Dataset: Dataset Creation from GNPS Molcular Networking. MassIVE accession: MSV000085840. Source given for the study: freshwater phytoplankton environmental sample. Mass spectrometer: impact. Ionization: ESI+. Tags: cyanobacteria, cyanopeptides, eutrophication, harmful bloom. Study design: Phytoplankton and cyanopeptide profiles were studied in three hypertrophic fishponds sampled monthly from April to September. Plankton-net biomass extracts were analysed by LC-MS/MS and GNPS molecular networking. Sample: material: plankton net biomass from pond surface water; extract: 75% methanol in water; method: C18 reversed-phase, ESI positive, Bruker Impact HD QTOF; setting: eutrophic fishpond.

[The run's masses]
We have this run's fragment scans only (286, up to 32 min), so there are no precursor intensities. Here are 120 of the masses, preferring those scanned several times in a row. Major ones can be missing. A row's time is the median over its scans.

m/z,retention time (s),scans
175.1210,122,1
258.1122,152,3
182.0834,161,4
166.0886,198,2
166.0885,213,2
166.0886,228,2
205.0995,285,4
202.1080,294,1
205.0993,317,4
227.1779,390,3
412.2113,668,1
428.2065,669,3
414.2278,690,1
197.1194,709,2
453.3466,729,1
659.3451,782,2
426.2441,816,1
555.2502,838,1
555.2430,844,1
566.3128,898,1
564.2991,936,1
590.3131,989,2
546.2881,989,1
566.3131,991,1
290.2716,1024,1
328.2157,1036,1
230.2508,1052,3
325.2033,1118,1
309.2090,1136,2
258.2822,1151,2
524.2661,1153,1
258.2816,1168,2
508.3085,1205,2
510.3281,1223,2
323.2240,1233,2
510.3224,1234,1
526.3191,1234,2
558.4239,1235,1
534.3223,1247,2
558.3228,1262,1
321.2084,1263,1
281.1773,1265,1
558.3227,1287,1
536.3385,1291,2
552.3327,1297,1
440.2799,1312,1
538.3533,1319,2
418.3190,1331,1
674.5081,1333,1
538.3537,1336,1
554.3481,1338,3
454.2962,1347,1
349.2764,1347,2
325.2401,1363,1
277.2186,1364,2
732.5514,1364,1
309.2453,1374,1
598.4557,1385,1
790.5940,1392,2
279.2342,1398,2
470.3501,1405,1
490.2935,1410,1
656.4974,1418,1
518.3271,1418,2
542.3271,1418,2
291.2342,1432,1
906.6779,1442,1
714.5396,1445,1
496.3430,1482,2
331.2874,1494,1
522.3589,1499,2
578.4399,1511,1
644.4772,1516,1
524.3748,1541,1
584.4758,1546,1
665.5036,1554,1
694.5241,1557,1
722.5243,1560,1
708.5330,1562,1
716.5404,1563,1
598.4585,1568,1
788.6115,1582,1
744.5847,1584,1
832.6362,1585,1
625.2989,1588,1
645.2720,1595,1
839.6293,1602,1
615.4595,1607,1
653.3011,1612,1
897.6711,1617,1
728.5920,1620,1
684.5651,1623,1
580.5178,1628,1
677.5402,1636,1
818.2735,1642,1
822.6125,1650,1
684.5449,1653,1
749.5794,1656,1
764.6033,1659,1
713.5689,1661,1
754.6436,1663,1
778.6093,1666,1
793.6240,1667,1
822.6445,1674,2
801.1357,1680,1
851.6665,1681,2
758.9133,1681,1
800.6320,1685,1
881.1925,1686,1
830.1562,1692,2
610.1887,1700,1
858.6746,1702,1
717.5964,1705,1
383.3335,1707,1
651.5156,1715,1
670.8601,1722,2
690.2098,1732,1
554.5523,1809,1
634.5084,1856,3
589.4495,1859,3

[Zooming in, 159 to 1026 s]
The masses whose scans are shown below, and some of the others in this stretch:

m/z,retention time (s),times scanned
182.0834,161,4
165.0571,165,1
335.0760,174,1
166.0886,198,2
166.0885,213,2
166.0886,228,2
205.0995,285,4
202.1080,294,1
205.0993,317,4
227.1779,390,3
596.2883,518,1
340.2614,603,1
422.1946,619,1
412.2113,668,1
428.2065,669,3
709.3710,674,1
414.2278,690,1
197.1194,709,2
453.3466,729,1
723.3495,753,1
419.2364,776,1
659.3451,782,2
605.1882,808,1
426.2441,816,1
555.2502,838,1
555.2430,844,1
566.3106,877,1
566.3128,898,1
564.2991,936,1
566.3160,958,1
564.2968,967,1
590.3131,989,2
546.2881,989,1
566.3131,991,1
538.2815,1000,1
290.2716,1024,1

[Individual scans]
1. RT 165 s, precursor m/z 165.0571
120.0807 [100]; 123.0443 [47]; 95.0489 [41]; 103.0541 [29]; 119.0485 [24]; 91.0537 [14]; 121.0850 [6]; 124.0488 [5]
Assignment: Neutral losses: C2H2O to 123.0443. No confident formula. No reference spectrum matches.

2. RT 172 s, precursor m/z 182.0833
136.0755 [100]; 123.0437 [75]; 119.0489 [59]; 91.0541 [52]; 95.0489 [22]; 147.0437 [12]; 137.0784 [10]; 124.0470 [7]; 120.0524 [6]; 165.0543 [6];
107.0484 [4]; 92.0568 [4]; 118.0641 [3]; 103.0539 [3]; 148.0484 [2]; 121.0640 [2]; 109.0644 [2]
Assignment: Tyrosine, NC(Cc1ccc(O)cc1)C(=O)O; C9H11NO3, [M+H]+. No standard was run. (p = 0.91).
Structure candidates for C9H11NO3 [M+H]+, most likely first: Tyrosine, NC(Cc1ccc(O)cc1)C(=O)O: 0.91; something else: 0.09
Fragment ions: 91.0541 C7H7+ benzyl/tropylium; 95.0489 C6H7O+ (loss of C3H5NO2); 107.0484 C7H7O+ hydroxybenzyl; 119.0489 C8H7O+ (loss of CH5NO2); 123.0437 C7H7O2+ (loss of C2H5NO); 136.0755 C8H10NO+ tyrosine immonium; 147.0437 C9H7O2+ (loss of H2O + NH3); 165.0543 C9H9O3+ (loss of NH3)

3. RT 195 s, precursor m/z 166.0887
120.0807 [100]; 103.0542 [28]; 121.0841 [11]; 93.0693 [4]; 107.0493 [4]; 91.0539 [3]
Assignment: Phenylalanine, NC(Cc1ccccc1)C(=O)O; C9H11NO2, [M+H]+. No standard was run. (p = 0.95). Class: Carboxylic acids and derivatives.
Structure candidates for C9H11NO2 [M+H]+, most likely first: Phenylalanine, NC(Cc1ccccc1)C(=O)O: 0.95; something else: 0.05
Fragment ions: 103.0542 C8H7+ (loss of CH5NO2); 120.0807 C8H10N+ phenylalanine immonium

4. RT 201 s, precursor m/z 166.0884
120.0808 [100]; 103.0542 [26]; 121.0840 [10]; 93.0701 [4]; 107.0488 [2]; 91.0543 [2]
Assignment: Phenylalanine, NC(Cc1ccccc1)C(=O)O; C9H11NO2, [M+H]+. No standard was run. (p = 0.95). Class: Carboxylic acids and derivatives.
Structure candidates for C9H11NO2 [M+H]+, most likely first: Phenylalanine, NC(Cc1ccccc1)C(=O)O: 0.95; something else: 0.05
Fragment ions: 103.0542 C8H7+ (loss of CH5NO2); 120.0808 C8H10N+ phenylalanine immonium

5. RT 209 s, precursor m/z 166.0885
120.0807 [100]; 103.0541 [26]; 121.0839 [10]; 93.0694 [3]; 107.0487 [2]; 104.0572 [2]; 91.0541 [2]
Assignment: Phenylalanine, NC(Cc1ccccc1)C(=O)O; C9H11NO2, [M+H]+. No standard was run. (p = 0.94). Class: Carboxylic acids and derivatives.
Structure candidates for C9H11NO2 [M+H]+, most likely first: Phenylalanine, NC(Cc1ccccc1)C(=O)O: 0.94; something else: 0.06
Fragment ions: 103.0541 C8H7+ (loss of CH5NO2); 120.0807 C8H10N+ phenylalanine immonium

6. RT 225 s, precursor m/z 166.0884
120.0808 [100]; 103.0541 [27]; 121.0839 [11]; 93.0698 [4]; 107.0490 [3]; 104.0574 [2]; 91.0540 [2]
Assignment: Phenylalanine, NC(Cc1ccccc1)C(=O)O; C9H11NO2, [M+H]+. No standard was run. (p = 0.95). Class: Carboxylic acids and derivatives.
Structure candidates for C9H11NO2 [M+H]+, most likely first: Phenylalanine, NC(Cc1ccccc1)C(=O)O: 0.95; something else: 0.05
Fragment ions: 103.0541 C8H7+ (loss of CH5NO2); 120.0808 C8H10N+ phenylalanine immonium

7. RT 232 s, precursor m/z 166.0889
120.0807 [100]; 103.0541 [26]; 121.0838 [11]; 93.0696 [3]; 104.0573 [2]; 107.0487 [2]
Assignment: Phenylalanine, NC(Cc1ccccc1)C(=O)O; C9H11NO2, [M+H]+. No standard was run. (p = 0.94). Class: Carboxylic acids and derivatives.
Structure candidates for C9H11NO2 [M+H]+, most likely first: Phenylalanine, NC(Cc1ccccc1)C(=O)O: 0.94; something else: 0.06
Fragment ions: 103.0541 C8H7+ (loss of CH5NO2); 120.0807 C8H10N+ phenylalanine immonium

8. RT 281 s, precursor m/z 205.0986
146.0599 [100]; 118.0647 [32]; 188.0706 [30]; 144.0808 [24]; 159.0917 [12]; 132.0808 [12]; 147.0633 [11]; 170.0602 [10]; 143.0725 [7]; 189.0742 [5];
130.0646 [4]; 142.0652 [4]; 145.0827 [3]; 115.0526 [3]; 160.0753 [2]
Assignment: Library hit: Tryptophan; C11H12N2O2; [M+H]+; NC(Cc1c[nH]c2ccccc12)C(=O)O. Compound class: Organoheterocyclic compounds > Indoles and derivatives.
Fragment ions: 118.0647 C8H8N+ (loss of C3H5NO2); 130.0646 C9H8N+ indolylmethyl (quinolinium); 132.0808 C9H10N+ (loss of C2H3NO2); 142.0652 C10H8N+ (loss of CH5NO2); 144.0808 C10H10N+ (loss of CH3NO2); 146.0599 C9H8NO+ (loss of C2H5NO); 159.0917 C10H11N2+ tryptophan immonium; 170.0602 C11H8NO+ (loss of H2O + NH3); 188.0706 C11H10NO2+ (loss of NH3)

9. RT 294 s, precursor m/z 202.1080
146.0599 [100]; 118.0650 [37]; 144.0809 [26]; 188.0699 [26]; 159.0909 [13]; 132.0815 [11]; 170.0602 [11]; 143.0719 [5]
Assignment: Fragments with one fitting formula: 159.0909 C10H11N2+. Tentative formulas, best first: C9H16NO4+, score 0.28. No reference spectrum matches.

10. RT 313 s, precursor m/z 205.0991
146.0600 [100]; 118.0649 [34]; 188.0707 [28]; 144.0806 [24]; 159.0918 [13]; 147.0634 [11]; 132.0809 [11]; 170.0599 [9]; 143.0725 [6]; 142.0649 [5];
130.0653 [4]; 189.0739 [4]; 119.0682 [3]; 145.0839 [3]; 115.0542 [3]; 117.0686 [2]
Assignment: Tryptophan, C11H12N2O2, [M+H]+, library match (level 2). SMILES O=C(O)C(N)Cc1c[nH]c2ccccc12.
Fragment ions: 115.0542 C9H7+ (loss of C2H6N2O2); 118.0649 C8H8N+ (loss of C3H5NO2); 130.0653 C9H8N+ indolylmethyl (quinolinium); 132.0809 C9H10N+ (loss of C2H3NO2); 142.0649 C10H8N+ (loss of CH5NO2); 144.0806 C10H10N+ (loss of CH3NO2); 146.0600 C9H8NO+ (loss of C2H5NO); 159.0918 C10H11N2+ tryptophan immonium; 170.0599 C11H8NO+ (loss of H2O + NH3); 188.0707 C11H10NO2+ (loss of NH3)

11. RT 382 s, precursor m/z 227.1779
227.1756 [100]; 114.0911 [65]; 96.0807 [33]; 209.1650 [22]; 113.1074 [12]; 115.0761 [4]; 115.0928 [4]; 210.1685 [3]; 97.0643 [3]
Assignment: Ion formula C12H23N2O2+; adduct and structure open. (p = 0.99).
Fragment ions: 96.0807 C6H10N+; 113.1074 C6H13N2+; 114.0911 C6H12NO+; 115.0761 C6H11O2+; 209.1650 C12H21N2O+ (loss of H2O); 227.1756 C12H23N2O2+ precursor

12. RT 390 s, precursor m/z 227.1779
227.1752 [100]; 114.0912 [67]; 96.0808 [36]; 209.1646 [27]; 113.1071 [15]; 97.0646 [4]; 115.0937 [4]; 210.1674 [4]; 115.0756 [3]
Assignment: Ion formula C12H23N2O2+; adduct and structure open. (p = 0.99).
Fragment ions: 96.0808 C6H10N+; 97.0646 C6H9O+; 113.1071 C6H13N2+; 114.0912 C6H12NO+; 115.0756 C6H11O2+; 209.1646 C12H21N2O+ (loss of H2O); 227.1752 C12H23N2O2+ precursor

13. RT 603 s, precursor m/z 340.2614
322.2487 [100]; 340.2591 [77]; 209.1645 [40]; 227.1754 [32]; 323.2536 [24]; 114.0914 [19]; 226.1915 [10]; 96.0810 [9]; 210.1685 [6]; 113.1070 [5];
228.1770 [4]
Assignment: Likely O=C1CCCCCNC(=O)CCCCCNC(=O)CCCCCN1 (C18H33N3O3, [M+H]+). (p = 0.75). Class: Lactams.
Structure candidates for C18H33N3O3 [M+H]+, most likely first: O=C1CCCCCNC(=O)CCCCCNC(=O)CCCCCN1: 0.75; something else: 0.25
Fragment ions: 96.0810 C6H10N+; 113.1070 C6H13N2+; 114.0914 C6H12NO+; 209.1645 C12H21N2O+; 226.1915 C12H24N3O+; 227.1754 C12H23N2O2+; 322.2487 C18H32N3O2+ (loss of H2O); 340.2591 C18H34N3O3+ precursor

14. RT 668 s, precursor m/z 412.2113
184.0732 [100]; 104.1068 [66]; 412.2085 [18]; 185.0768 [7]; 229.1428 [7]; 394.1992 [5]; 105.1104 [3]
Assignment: C17H35NO8P+; most likely C17H34NO8P as [M+H]+. No structure assigned. (p = 0.75).
Fragment ions: 104.1068 C5H14NO+; 229.1428 C12H21O4+; 394.1992 C17H33NO7P+ (loss of H2O); 412.2085 C17H35NO8P+ precursor

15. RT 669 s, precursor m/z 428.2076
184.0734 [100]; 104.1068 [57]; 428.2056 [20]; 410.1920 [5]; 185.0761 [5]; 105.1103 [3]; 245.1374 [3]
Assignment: Probably LPC 9:1;O2, C17H34NO9P, as [M+H]+. (p = 0.75).
Fragment ions: 104.1068 C5H14NO+; 410.1920 C17H33NO8P+ (loss of H2O); 428.2056 C17H35NO9P+ precursor

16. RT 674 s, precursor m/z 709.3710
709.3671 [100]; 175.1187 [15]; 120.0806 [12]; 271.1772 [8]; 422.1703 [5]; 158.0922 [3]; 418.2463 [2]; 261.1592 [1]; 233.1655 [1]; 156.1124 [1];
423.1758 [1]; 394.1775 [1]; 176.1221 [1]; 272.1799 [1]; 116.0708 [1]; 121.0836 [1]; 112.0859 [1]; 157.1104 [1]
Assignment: Fragments with one fitting formula: 156.1124 C7H14N3O+, 120.0806 C8H10N+, 116.0708 C5H10NO2+. Commonly read as 120.0806 (phenylalanine immonium), though other structures fit. No confident formula. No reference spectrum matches.

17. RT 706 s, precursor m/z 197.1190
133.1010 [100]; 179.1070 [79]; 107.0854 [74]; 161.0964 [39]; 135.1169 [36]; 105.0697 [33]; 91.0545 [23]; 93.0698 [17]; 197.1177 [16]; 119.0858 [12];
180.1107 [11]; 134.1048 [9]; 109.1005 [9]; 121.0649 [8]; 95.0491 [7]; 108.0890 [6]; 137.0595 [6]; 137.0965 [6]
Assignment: [M+H]+ of Loliolide (C11H16O3); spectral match. CC1(C)CC(O)CC2(C)OC(=O)C=C12.
Fragment ions: 91.0545 C7H7+; 93.0698 C7H9+; 95.0491 C6H7O+; 105.0697 C8H9+ (loss of C3H8O3); 107.0854 C8H11+ (loss of C3H6O3); 109.1005 C8H13+ (loss of C3H4O3); 119.0858 C9H11+ (loss of C2H6O3); 121.0649 C8H9O+ (loss of C3H8O2); 135.1169 C10H15+ (loss of CH2O3); 137.0595 C8H9O2+ (loss of C3H8O); 137.0965 C9H13O+ (loss of C2H4O2); 161.0964 C11H13O+ (loss of 2 H2O); 179.1070 C11H15O2+ (loss of H2O); 197.1177 C11H17O3+ precursor

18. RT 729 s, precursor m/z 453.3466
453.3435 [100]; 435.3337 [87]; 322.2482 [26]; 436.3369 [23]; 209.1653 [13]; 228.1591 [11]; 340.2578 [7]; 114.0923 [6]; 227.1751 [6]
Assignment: [M+H]+ of C24H44N4O4; best candidate, uncertain: O=C1CCCCCNC(=O)CCCCCNC(=O)CCCCCNC(=O)CCCCCN1. (p = 0.65). Class: Lactams.
Structure candidates for C24H44N4O4 [M+H]+, most likely first: O=C1CCCCCNC(=O)CCCCCNC(=O)CCCCCNC(=O)CCCCCN1: 0.65; something else: 0.35
Fragment ions: 114.0923 C6H12NO+; 209.1653 C12H21N2O+; 227.1751 C12H23N2O2+; 228.1591 C12H22NO3+; 322.2482 C18H32N3O2+; 340.2578 C18H34N3O3+; 435.3337 C24H43N4O3+ (loss of H2O); 453.3435 C24H45N4O4+ precursor

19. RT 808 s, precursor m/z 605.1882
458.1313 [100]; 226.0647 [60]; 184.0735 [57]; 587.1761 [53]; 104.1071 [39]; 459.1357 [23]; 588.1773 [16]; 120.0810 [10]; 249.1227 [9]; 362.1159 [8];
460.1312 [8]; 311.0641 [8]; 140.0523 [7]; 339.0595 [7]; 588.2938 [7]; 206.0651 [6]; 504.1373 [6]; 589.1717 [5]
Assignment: Neutral losses: H2O to 587.1761. Fragments with one fitting formula: 120.0810 C8H10N+, 104.1071 C5H14NO+. Commonly read as 104.1071 (choline), though other structures fit. No confident formula. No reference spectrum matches.

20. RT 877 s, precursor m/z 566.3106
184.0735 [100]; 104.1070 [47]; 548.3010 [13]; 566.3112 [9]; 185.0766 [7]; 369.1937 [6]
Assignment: Ion formula probably C26H49NO10P+. (p = 0.63).
Fragment ions: 104.1070 C5H14NO+; 548.3010 C26H47NO9P+ (loss of H2O); 566.3112 C26H49NO10P+ precursor

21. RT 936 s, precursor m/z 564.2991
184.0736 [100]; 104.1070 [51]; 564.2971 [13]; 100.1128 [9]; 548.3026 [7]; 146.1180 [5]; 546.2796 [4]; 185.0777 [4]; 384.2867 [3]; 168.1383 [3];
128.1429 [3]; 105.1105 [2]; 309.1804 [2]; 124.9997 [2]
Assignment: C26H47NO10P+; most likely C26H46NO10P as [M+H]+. No structure assigned. (p = 0.72).
Fragment ions: 100.1128 C6H14N+; 104.1070 C5H14NO+; 146.1180 C7H16NO2+; 546.2796 C26H45NO9P+ (loss of H2O); 564.2971 C26H47NO10P+ precursor

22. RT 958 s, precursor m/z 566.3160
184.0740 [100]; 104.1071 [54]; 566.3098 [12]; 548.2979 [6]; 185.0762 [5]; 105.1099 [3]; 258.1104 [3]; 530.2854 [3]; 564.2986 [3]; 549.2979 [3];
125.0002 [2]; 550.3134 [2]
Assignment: Ion formula probably C26H49NO10P+. (p = 0.63).
Fragment ions: 104.1071 C5H14NO+; 548.2979 C26H47NO9P+ (loss of H2O); 566.3098 C26H49NO10P+ precursor

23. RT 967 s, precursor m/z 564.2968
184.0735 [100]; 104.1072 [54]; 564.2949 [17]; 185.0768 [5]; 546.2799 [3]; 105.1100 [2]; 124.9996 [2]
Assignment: C26H47NO10P+; most likely C26H46NO10P as [M+H]+. No structure assigned. (p = 0.73).
Fragment ions: 104.1072 C5H14NO+; 564.2949 C26H47NO10P+ precursor

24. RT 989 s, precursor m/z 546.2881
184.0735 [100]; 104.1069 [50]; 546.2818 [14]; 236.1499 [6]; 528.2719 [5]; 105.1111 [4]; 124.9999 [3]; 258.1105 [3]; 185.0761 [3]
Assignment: Tentatively the lipid LPC 18:5;O2 (C26H44NO9P, [M+H]+). (p = 0.67).
Fragment ions: 104.1069 C5H14NO+; 236.1499 C10H22NO5+; 528.2719 C26H43NO8P+ (loss of H2O); 546.2818 C26H45NO9P+ precursor

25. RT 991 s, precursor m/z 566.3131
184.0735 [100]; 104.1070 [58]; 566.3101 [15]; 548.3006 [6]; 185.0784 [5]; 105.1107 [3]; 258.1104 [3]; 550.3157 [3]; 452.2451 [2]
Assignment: Ion formula probably C26H49NO10P+. (p = 0.63).
Fragment ions: 104.1070 C5H14NO+; 548.3006 C26H47NO9P+ (loss of H2O); 566.3101 C26H49NO10P+ precursor

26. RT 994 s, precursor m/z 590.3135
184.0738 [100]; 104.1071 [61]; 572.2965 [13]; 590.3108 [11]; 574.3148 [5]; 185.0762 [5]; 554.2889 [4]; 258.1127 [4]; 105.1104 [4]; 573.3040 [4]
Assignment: Ion formula probably C28H49NO10P+. (p = 0.51).
Structure candidates, most likely first: 2-(prostaglandin G2)-glycero-3-phosphocholine, CCCCCC(C=CC1C2CC(OO2)C1CC=CCCCC(=O)OC(CO)COP(=O)([O-])OCC[N+](C)(C)C)OO as [M+H-H2O]+: 0.07; CCC=CCC(O)C=CC1C2CC(OO2)C1CC=CCCCC(=O)OC(CO)COP(=O)([O-])OCC[N+](C)(C)C as [M+H]+ (in silico): 0.04; something else: 0.89
Fragment ions: 104.1071 C5H14NO+; 258.1127 C15H16NO3+; 554.2889 C28H45NO8P+ (loss of 2 H2O); 572.2965 C28H47NO9P+ (loss of H2O); 590.3108 C28H49NO10P+ precursor

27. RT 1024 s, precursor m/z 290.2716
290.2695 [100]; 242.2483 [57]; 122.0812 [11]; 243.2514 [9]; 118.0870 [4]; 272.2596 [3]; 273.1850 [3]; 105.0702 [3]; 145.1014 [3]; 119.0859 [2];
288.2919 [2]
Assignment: C16H36NO3+; most likely C16H35NO3 as [M+H]+. No structure assigned. (p = 0.79). Class: Organonitrogen compounds.
Structure candidates for C16H35NO3 [M+H]+, most likely first: N,N-bis(2-hydroxyethyl)dodecan-1-amine oxide, CCCCCCCCCCCC[N+]([O-])(CCO)CCO: 0.46; something else: 0.54
Fragment ions: 105.0702 C8H9+; 118.0870 C5H12NO2+; 119.0859 C9H11+; 122.0812 C4H12NO3+; 242.2483 C15H32NO+ (loss of CH4O2); 272.2596 C16H34NO2+ (loss of H2O); 290.2695 C16H36NO3+ precursor

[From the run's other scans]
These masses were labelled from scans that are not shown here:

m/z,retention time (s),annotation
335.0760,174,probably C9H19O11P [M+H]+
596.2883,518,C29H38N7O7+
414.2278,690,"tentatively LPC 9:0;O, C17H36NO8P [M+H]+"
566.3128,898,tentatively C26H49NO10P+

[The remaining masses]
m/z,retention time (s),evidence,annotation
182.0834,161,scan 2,"Tyrosine, C9H11NO3 [M+H]+"
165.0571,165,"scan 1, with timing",probably [M+H-NH3]+ of the molecule that gives 182.0834 (Tyrosine)
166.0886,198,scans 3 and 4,"Phenylalanine, C9H11NO2 [M+H]+"
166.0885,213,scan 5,"Phenylalanine, C9H11NO2 [M+H]+"
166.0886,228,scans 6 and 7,"Phenylalanine, C9H11NO2 [M+H]+"
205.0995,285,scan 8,"putatively Tryptophan, C11H12N2O2 [M+H]+"
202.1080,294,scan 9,no label
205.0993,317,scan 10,"putatively Tryptophan, C11H12N2O2 [M+H]+"
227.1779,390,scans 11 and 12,C12H23N2O2+
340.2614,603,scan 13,"likely O=C1CCCCCNC(=O)CCCCCNC(=O)CCCCCN1, C18H33N3O3 [M+H]+, usually a lab contaminant"
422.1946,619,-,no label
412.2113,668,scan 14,probably C17H34NO8P [M+H]+
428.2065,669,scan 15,"likely LPC 9:1;O2, C17H34NO9P [M+H]+"
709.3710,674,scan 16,no label
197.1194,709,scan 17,"putatively Loliolide, C11H16O3 [M+H]+"
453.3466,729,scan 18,"tentatively O=C1CCCCCNC(=O)CCCCCNC(=O)CCCCCNC(=O)CCCCCN1, C24H44N4O4 [M+H]+, usually a lab contaminant"
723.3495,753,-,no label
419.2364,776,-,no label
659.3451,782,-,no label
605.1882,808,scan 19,no label
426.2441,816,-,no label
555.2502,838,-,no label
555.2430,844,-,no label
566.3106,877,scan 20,tentatively C26H49NO10P+
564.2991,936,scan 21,probably C26H46NO10P [M+H]+
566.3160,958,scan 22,tentatively C26H49NO10P+
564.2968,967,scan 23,probably C26H46NO10P [M+H]+
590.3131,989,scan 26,tentatively C28H49NO10P+
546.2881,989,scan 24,"tentatively LPC 18:5;O2, C26H44NO9P [M+H]+"
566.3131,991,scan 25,tentatively C26H49NO10P+
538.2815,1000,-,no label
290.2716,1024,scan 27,probably C16H35NO3 [M+H]+

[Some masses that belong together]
- At 161 s, 2 masses probably come from one molecule, Tyrosine (C9H11NO3): 182.0834 [M+H]+ and 165.0571 [M+H-NH3]+.